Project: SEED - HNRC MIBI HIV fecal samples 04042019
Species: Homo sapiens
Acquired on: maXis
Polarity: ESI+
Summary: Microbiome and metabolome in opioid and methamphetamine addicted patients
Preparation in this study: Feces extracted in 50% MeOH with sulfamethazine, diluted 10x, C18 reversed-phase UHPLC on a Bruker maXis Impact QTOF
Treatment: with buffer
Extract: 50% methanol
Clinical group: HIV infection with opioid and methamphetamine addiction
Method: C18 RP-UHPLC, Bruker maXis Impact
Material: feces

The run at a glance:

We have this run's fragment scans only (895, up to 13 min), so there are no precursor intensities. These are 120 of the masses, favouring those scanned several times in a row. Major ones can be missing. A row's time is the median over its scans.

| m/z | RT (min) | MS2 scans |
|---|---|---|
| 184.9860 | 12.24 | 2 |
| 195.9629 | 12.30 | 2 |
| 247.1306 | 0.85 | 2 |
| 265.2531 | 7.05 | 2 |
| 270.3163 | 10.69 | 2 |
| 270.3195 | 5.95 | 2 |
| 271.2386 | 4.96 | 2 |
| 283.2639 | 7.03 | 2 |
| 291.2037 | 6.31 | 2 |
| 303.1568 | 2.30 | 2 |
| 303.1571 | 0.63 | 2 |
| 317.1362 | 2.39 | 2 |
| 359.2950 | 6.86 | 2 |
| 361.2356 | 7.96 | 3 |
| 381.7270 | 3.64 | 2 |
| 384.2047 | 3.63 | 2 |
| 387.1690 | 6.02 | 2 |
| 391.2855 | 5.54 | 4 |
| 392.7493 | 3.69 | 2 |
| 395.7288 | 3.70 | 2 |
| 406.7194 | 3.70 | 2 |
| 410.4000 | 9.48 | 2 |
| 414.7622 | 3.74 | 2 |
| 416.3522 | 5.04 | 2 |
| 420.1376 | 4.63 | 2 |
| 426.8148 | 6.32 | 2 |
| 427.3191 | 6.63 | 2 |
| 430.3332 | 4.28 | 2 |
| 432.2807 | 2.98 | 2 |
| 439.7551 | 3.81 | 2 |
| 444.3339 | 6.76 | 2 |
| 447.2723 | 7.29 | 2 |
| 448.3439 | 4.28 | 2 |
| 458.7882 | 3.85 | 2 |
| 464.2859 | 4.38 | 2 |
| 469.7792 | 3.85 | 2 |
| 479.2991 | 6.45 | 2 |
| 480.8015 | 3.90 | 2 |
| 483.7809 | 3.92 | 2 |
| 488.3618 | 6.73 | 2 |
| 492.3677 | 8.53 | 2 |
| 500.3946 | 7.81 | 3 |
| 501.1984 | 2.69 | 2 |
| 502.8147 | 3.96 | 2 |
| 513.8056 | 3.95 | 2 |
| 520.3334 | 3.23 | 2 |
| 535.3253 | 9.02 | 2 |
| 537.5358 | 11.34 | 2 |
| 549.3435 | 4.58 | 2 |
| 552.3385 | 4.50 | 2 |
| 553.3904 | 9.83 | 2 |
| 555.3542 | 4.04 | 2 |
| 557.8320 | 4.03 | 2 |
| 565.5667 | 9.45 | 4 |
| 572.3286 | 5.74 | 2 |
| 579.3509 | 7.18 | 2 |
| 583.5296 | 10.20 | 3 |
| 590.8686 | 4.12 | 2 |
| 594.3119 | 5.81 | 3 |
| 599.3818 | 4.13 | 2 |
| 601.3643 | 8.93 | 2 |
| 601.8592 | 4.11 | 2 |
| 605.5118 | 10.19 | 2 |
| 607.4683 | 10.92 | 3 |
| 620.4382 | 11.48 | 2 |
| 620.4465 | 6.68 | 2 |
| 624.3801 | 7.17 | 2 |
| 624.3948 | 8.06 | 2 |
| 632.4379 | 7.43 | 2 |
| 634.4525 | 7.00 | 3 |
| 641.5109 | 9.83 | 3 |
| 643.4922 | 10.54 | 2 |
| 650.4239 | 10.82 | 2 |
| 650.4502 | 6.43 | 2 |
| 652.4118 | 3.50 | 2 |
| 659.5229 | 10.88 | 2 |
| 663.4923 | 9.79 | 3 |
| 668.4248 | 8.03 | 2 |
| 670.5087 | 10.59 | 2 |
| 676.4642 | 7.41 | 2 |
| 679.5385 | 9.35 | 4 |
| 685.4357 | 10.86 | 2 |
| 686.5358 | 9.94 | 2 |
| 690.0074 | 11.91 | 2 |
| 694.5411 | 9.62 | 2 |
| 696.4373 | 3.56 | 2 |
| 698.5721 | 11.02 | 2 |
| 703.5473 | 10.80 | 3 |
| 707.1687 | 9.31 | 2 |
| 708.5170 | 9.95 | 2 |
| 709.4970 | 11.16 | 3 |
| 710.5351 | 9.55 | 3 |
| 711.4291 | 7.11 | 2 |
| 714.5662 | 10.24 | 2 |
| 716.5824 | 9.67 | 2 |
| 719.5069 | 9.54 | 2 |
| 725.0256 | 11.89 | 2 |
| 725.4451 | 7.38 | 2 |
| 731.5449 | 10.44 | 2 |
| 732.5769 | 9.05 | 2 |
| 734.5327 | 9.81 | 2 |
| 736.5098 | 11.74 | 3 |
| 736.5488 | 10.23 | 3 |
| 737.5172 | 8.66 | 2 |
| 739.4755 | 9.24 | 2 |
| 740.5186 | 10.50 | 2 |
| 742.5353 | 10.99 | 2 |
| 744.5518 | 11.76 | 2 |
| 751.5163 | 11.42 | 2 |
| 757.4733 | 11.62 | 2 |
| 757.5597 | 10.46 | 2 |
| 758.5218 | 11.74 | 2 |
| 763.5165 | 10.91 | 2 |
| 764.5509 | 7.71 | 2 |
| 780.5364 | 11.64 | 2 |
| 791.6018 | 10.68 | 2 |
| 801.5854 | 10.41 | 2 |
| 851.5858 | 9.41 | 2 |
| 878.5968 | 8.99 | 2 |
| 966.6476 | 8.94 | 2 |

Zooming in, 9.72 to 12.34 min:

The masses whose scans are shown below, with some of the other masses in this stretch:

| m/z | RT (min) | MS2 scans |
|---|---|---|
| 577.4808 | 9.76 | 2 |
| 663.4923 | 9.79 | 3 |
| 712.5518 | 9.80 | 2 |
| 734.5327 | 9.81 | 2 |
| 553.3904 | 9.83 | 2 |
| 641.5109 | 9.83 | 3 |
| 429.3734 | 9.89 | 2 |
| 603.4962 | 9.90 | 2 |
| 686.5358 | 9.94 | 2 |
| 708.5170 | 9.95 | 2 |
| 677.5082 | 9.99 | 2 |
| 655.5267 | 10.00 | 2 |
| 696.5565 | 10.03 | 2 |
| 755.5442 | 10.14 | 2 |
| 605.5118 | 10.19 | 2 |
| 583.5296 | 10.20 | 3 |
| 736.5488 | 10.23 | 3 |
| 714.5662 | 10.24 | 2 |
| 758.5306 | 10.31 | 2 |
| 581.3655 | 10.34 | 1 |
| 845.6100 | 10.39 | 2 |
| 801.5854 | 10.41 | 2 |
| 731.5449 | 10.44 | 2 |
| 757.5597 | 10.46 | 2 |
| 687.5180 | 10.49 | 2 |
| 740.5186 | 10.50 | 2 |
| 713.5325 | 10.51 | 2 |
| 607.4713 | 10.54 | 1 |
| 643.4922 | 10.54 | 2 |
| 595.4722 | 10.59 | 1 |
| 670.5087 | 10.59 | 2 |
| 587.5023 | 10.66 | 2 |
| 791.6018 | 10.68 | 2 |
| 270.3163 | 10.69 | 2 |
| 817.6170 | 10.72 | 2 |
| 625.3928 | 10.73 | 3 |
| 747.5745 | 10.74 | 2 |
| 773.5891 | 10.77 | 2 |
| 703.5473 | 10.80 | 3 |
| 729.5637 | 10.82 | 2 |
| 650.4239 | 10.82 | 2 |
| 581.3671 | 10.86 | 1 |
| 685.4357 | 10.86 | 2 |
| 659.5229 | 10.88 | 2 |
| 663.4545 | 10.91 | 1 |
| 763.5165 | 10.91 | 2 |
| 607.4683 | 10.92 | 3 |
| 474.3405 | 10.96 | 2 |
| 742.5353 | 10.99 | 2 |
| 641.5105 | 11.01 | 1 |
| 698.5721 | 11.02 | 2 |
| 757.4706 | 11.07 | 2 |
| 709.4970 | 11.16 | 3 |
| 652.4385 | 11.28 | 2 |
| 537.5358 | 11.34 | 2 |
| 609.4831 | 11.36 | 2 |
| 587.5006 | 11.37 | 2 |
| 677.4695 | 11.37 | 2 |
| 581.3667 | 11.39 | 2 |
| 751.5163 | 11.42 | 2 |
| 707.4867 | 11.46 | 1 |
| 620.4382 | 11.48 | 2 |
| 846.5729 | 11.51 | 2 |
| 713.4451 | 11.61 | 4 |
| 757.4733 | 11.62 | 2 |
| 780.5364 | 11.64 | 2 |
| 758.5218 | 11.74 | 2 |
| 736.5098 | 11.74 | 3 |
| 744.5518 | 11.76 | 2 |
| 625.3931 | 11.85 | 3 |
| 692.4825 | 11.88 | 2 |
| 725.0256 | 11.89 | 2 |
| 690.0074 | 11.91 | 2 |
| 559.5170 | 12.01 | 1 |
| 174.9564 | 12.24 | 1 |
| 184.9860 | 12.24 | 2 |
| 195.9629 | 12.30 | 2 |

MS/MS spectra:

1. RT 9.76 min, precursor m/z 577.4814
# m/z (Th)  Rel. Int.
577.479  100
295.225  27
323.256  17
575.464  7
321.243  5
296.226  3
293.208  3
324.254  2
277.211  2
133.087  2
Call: Likely formula C34H66O5 ([M+Na]+, ion C34H66NaO5+). Confidence 0.71.
Peak formulas, by exact mass: m/z 577.479 C34H66NaO5+ precursor; m/z 323.256 C18H36NaO3+; m/z 295.225 C16H32NaO3+

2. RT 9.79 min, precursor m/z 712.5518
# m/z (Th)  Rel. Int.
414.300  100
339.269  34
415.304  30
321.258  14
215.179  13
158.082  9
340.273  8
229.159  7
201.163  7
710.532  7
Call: [M+H]+ of C44H73NO6; a weak lead is CCCCCC=CCC=CCCCCCCCC(=O)OC1CCC2(C)C(CCC3C2CC(O)C2(C)C(C(C)CCC(=O)NCC(=O)O)CCC32)C1 or something close to it. Confidence 0.59. Class: Steroids and steroid derivatives.
Peak formulas, by exact mass: m/z 414.300 C26H40NO3+; m/z 339.269 C24H35O+; m/z 321.258 C24H33+; m/z 229.159 C16H21O+; m/z 215.179 C16H23+; m/z 201.163 C15H21+; m/z 158.082 C7H12NO3+

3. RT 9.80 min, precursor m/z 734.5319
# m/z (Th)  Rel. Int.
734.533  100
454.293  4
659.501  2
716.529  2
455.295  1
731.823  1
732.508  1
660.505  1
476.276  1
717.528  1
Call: Appears at about the same time as scan 2, and together they fit one molecule, C44H73NO6, as [M+H]+ there and [M+Na]+ here. So this ion is probably C44H73NNaO6+.

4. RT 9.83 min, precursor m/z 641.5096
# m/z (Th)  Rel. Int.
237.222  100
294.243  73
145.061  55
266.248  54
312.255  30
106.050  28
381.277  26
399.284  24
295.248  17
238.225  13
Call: Likely formula C36H68N2O7 ([M+H]+, ion C36H69N2O7+). Confidence 1.00. Class: Carboxylic acids and derivatives.
Structure candidates for C36H68N2O7 [M+H]+, most likely first: Topostin D (D640), CCCCCCCCCCCCCC(CC(=O)NCC(=O)NC(CO)C(=O)O)OC(=O)CCCCCCCCCCCC(C)C (0.21); CC(C)CCCCCCCCCCCC(=O)OC(CCCCCCCCCCC(C)C)CC(=O)NCC(=O)NC(CO)C(=O)O (0.20); NAGlySer 15:0/16:0, CCCCCCCCCCCCCCC(=O)OC(CCCCCCCC)CCCCCCC(=O)NCC(=O)NC(CO)C(=O)O (0.13); other (0.46)
Peak formulas, by exact mass: m/z 381.277 C21H37N2O4+; m/z 312.255 C18H34NO3+; m/z 294.243 C18H32NO2+; m/z 266.248 C17H32NO+; m/z 237.222 C16H29O+; m/z 145.061 C5H9N2O3+; m/z 106.050 C3H8NO3+

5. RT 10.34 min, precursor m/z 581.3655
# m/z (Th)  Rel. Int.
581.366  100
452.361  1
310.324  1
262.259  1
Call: Best ion formula, uncertain: C30H54NaO9+. Another ion of the same compound would help confirm this.

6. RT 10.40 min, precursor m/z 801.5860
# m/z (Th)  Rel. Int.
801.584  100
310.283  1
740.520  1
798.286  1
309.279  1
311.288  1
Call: Best ion formula, uncertain: C46H82NaO9+. Another ion of the same compound would help confirm this.

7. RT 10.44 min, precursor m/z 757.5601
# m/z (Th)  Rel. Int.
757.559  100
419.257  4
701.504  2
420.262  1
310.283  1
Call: Best ion formula, uncertain: C44H78NaO8+. Another ion of the same compound would help confirm this.

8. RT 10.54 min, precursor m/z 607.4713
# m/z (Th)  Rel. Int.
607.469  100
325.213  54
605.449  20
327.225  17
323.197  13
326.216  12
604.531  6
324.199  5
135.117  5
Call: Likely formula C38H64O4 ([M+Na]+, ion C38H64NaO4+).

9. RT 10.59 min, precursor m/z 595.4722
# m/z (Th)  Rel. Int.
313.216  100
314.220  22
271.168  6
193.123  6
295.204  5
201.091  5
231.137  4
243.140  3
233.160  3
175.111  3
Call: Best ion formula, uncertain: C39H63O4+. Confidence 0.66.
Peak formulas, by exact mass: m/z 313.216 C21H29O2+; m/z 201.091 C13H13O2+; m/z 193.123 C12H17O2+

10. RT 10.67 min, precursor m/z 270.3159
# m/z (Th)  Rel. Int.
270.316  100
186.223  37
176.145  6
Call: Ion formula C18H40N+; adduct and structure open. This scan alone may not settle the call.

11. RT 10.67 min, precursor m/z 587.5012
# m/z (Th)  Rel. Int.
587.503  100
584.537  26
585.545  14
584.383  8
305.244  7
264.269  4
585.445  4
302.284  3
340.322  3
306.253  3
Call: Likely inorganic or metal-containing ion. Confidence 0.80.

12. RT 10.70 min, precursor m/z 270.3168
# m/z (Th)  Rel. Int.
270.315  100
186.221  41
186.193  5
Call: Ion formula C18H40N+; adduct and structure open. Confidence 0.95. Class: Organonitrogen compounds. This scan alone may not settle the call.
Peak formulas, by exact mass: m/z 270.315 C18H40N+ precursor; m/z 186.221 C12H28N+ (C6H12 lost)

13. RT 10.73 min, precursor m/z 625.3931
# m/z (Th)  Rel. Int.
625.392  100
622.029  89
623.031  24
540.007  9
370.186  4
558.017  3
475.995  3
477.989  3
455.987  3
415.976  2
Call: Ion formula C32H58NaO10+; adduct and structure open. Another ion of the same compound would help confirm this. Some main peaks are unassigned, so the spectrum may be mixed.

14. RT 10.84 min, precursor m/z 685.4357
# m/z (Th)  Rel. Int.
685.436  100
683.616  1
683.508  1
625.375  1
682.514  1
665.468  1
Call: Ion formula C42H63NaO4P+; adduct and structure open. Another ion of the same compound would help confirm this.

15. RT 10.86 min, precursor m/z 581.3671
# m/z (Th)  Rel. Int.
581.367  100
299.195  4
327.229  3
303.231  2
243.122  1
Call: Likely formula C30H54O9 ([M+Na]+, ion C30H54NaO9+). Another ion of the same compound would help confirm this. Confidence 0.84.
Peak formulas, by exact mass: m/z 581.367 C30H54NaO9+ precursor; m/z 327.229 C20H32NaO2+; m/z 303.231 C18H32NaO2+; m/z 243.122 C10H20NaO5+

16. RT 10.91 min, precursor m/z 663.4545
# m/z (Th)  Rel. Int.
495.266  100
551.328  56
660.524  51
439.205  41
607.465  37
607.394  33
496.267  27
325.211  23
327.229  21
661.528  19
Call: [M+H]+ of C42H63O4P, probably Tris(2,4-di-tert-butylphenyl)phosphate, CC(C)(C)c1ccc(OP(=O)(Oc2ccc(C(C)(C)C)cc2C(C)(C)C)Oc2ccc(C(C)(C)C)cc2C(C)(C)C)c(C(C)(C)C)c1. Confidence 0.79. Class: Organic phosphoric acids and derivatives.
Structure candidates for C42H63O4P [M+H]+, most likely first: Tris(2,4-di-tert-butylphenyl)phosphate, CC(C)(C)c1ccc(OP(=O)(Oc2ccc(C(C)(C)C)cc2C(C)(C)C)Oc2ccc(C(C)(C)C)cc2C(C)(C)C)c(C(C)(C)C)c1 (0.79); other (0.21)
Peak formulas, by exact mass: m/z 607.394 C38H56O4P+ (C4H8 lost); m/z 551.328 C34H48O4P+ (C8H16 lost); m/z 495.266 C30H40O4P+ (C12H24 lost); m/z 439.205 C26H32O4P+

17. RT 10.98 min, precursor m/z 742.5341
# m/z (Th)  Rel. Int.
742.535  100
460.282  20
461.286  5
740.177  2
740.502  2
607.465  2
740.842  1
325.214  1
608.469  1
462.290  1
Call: Best ion formula, uncertain: C39H78NNaO8P+. This scan alone may not settle the call. Confidence 0.63.

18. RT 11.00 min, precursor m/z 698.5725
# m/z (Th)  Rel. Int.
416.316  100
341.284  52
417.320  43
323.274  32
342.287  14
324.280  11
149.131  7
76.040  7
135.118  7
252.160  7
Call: [M+H]+ of C44H75NO5; a weak lead is CCCCCCCCC=CCCCCCCCC(=O)OC1CCC2(C)C(CCC3C2CCC2(C)C(C(C)CCC(=O)NCC(=O)O)CCC32)C1 or something close to it. Confidence 0.64. Class: Steroids and steroid derivatives.
Peak formulas, by exact mass: m/z 416.316 C26H42NO3+; m/z 341.284 C24H37O+; m/z 323.274 C24H35+; m/z 252.160 C14H22NO3+; m/z 76.040 C2H6NO2+

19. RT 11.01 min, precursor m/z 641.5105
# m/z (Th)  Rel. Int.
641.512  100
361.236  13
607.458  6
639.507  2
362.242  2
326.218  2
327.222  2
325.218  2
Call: Ranked ion formulas (unconfirmed): C36H69N2O7+, score 0.21.

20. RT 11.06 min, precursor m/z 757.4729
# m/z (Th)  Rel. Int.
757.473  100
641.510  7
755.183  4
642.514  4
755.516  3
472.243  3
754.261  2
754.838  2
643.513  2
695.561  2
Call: Best ion formula, uncertain: C38H70NaO13+. Another ion of the same compound would help confirm this.

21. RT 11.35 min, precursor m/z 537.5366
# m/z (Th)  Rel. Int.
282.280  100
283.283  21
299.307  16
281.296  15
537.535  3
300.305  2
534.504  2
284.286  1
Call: [M+H]+ of C34H68N2O2; a weak lead is N-[2-(hexadecanoylamino)ethyl]hexadecanamide, CCCCCCCCCCCCCCCC(=O)NCCNC(=O)CCCCCCCCCCCCCCC or something close to it. Confidence 0.68. Class: Fatty Acyls.
Peak formulas, by exact mass: m/z 537.535 C34H69N2O2+ precursor; m/z 299.307 C18H39N2O+; m/z 282.280 C18H36NO+; m/z 281.296 C18H37N2+

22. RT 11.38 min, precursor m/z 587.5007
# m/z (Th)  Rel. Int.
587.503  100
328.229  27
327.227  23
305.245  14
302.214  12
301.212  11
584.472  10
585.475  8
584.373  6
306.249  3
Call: Best ion formula, uncertain: C36H68NaO4+.

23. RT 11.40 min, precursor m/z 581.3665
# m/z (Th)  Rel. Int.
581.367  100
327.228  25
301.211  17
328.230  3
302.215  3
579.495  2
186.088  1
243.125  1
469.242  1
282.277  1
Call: Best ion formula, uncertain: C30H54NaO9+. Another ion of the same compound would help confirm this.

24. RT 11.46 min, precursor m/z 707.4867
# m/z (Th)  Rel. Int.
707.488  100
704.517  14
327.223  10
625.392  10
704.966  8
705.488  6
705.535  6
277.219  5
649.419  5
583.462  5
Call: Best ion formula, uncertain: C45H71O2S2+. This scan alone may not settle the call.

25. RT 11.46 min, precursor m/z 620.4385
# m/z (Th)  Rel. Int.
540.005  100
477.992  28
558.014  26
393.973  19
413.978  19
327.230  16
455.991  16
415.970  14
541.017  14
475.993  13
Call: Ion formula C32H62NO10+; adduct and structure open. This scan alone may not settle the call. Some main peaks are unassigned, so the spectrum may be mixed.

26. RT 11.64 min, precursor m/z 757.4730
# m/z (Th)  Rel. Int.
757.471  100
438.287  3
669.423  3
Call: Ion formula C38H70NaO13+; adduct and structure open. Another ion of the same compound would help confirm this.

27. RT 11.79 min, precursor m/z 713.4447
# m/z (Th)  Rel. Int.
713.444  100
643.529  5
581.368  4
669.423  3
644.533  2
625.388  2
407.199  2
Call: Best ion formula, uncertain: C36H66NaO12+. Another ion of the same compound would help confirm this.

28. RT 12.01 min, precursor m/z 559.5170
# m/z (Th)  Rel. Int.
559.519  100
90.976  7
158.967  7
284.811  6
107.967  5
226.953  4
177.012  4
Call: Likely inorganic or metal-containing ion. Confidence 0.80.

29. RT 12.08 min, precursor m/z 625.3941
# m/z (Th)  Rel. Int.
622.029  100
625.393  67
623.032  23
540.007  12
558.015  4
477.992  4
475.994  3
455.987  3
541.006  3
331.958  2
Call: Ion formula C32H58NaO10+; adduct and structure open. Another ion of the same compound would help confirm this. Some main peaks are unassigned, so the spectrum may be mixed.

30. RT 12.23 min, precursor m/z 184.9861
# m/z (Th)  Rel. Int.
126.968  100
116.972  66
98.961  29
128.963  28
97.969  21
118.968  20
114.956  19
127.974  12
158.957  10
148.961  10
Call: Likely inorganic or metal-containing ion. Confidence 0.80.

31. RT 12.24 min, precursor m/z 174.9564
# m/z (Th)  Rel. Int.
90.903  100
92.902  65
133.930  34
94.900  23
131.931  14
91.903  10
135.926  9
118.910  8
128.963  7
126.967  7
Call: Likely inorganic or metal-containing ion. Confidence 0.80.

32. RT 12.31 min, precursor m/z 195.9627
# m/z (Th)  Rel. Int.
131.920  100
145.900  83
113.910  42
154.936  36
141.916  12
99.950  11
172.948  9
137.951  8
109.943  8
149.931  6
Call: Likely inorganic or metal-containing ion. Confidence 0.80.

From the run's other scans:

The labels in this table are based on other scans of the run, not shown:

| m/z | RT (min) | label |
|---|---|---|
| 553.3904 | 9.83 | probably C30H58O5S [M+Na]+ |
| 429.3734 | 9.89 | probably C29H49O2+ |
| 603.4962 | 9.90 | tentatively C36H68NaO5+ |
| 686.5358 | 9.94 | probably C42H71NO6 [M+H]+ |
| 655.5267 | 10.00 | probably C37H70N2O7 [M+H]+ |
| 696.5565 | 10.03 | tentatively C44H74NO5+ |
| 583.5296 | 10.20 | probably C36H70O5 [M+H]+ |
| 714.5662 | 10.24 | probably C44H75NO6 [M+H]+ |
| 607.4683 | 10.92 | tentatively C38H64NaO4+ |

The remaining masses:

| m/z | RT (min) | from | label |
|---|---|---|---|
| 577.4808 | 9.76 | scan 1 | probably C34H66O5 [M+Na]+ |
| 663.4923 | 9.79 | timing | probably [M+Na]+ of the molecule that gives 641.5109 (C36H68N2O7) |
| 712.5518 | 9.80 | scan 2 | tentatively CCCCCC=CCC=CCCCCCCCC(=O)OC1CCC2(C)C(CCC3C2CC(O)C2(C)C(C(C)CCC(=O)NCC(=O)O)CCC32)C1 or an isomer, C44H73NO6 [M+H]+ |
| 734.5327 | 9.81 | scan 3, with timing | probably [M+Na]+ of the molecule that gives 712.5518 (C44H73NO6) |
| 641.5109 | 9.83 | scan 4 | probably C36H68N2O7 [M+H]+ |
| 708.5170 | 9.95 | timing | probably [M+Na]+ of the molecule that gives 686.5358 (C42H71NO6) |
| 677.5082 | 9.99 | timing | probably [M+Na]+ of the molecule that gives 655.5267 (C37H70N2O7) |
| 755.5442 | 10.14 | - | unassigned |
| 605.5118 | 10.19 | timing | probably [M+Na]+ of the molecule that gives 583.5296 (C36H70O5) |
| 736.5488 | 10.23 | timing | probably [M+Na]+ of the molecule that gives 714.5662 (C44H75NO6) |
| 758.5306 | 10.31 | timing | probably [M+2Na-H]+ of the molecule that gives 714.5662 (C44H75NO6) |
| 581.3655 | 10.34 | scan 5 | tentatively C30H54NaO9+ |
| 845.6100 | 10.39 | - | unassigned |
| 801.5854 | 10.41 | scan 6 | tentatively C46H82NaO9+ |
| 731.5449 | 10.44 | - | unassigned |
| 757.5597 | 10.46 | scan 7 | tentatively C44H78NaO8+ |
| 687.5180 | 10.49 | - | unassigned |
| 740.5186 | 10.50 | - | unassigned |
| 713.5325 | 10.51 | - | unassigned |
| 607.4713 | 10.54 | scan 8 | probably C38H64O4 [M+Na]+ |
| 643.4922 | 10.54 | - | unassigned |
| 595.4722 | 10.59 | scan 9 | tentatively C39H63O4+ |
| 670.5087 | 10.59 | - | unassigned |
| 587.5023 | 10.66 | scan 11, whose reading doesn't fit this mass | unassigned |
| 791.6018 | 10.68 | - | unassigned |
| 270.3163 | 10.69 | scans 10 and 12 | probably C18H40N+ |
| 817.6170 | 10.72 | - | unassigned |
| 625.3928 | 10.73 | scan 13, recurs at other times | probably C32H58NaO10+ (the spectrum may be mixed) (perhaps background, or a peak's tail) |
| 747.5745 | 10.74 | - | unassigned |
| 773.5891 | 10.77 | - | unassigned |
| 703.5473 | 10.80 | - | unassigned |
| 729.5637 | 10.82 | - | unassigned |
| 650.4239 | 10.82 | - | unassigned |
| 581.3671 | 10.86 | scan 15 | probably C30H54O9 [M+Na]+ |
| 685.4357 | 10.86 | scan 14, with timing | probably [M+Na]+ of the molecule that gives 663.4545 (likely Tris(2,4-di-tert-butylphenyl)phosphate), usually a lab contaminant |
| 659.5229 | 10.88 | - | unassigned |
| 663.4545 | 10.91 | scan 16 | likely Tris(2,4-di-tert-butylphenyl)phosphate, C42H63O4P [M+H]+, usually a lab contaminant |
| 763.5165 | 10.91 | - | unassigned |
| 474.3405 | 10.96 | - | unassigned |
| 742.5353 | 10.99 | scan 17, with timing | tentatively C39H78NNaO8P+, though it may just be [M+2Na-H]+ of the molecule that gives 698.5721 (C44H75NO5) |
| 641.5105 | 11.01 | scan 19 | unassigned |
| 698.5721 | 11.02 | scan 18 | tentatively CCCCCCCCC=CCCCCCCCC(=O)OC1CCC2(C)C(CCC3C2CCC2(C)C(C(C)CCC(=O)NCC(=O)O)CCC32)C1 or an isomer, C44H75NO5 [M+H]+ |
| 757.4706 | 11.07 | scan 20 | tentatively C38H70NaO13+ |
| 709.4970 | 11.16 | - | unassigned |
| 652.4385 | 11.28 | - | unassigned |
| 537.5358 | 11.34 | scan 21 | tentatively N-[2-(hexadecanoylamino)ethyl]hexadecanamide or an isomer, C34H68N2O2 [M+H]+, usually a lab contaminant |
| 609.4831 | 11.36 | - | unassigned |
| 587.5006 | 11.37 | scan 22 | tentatively C36H68NaO4+ |
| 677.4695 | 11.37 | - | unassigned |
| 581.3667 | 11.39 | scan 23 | tentatively C30H54NaO9+ |
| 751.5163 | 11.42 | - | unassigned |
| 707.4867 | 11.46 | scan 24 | tentatively C45H71O2S2+ |
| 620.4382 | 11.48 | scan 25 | probably C32H62NO10+ (the spectrum may be mixed) |
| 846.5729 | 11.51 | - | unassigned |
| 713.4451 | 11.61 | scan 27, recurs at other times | tentatively C36H66NaO12+ (perhaps background, or a peak's tail) |
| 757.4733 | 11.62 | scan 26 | probably C38H70NaO13+ |
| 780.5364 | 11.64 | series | probably a PEG-type polymer or detergent, one of a series with steps of C2H4O |
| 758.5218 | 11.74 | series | probably a PEG-type polymer or detergent, one of a series with steps of C2H4O |
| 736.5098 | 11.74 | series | probably a PEG-type polymer or detergent, one of a series with steps of C2H4O |
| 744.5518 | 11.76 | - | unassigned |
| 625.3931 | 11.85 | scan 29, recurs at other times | probably C32H58NaO10+ (the spectrum may be mixed) (perhaps background, or a peak's tail) |
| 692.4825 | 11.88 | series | probably a PEG-type polymer or detergent, one of a series with steps of C2H4O |
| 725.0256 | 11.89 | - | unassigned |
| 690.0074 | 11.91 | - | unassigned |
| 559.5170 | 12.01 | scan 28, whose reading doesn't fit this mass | unassigned |
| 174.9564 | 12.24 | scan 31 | probably an inorganic or metal-containing ion |
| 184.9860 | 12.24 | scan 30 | probably an inorganic or metal-containing ion |
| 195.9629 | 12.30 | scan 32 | probably an inorganic or metal-containing ion |

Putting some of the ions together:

- At 9.80 min, 2 masses probably come from one molecule, tentatively CCCCCC=CCC=CCCCCCCCC(=O)OC1CCC2(C)C(CCC3C2CC(O)C2(C)C(C(C)CCC(=O)NCC(=O)O)CCC32)C1 or an isomer (C44H73NO6): 712.5518 [M+H]+ and 734.5327 [M+Na]+.
- At 9.83 min, 2 masses probably come from one molecule, C36H68N2O7: 641.5109 [M+H]+ and 663.4923 [M+Na]+.
- At 9.94 min, 2 masses probably come from one molecule, C42H71NO6: 686.5358 [M+H]+ and 708.5170 [M+Na]+.
- At 10.00 min, 2 masses probably come from one molecule, C37H70N2O7: 655.5267 [M+H]+ and 677.5082 [M+Na]+.
- At 10.20 min, 2 masses probably come from one molecule, C36H70O5: 583.5296 [M+H]+ and 605.5118 [M+Na]+.
- At 10.24 min, 3 masses probably come from one molecule, C44H75NO6: 714.5662 [M+H]+, 736.5488 [M+Na]+ and 758.5306 [M+2Na-H]+.
- At 10.91 min, 2 masses probably come from one molecule, likely Tris(2,4-di-tert-butylphenyl)phosphate (C42H63O4P), usually a lab contaminant: 663.4545 [M+H]+ and 685.4357 [M+Na]+.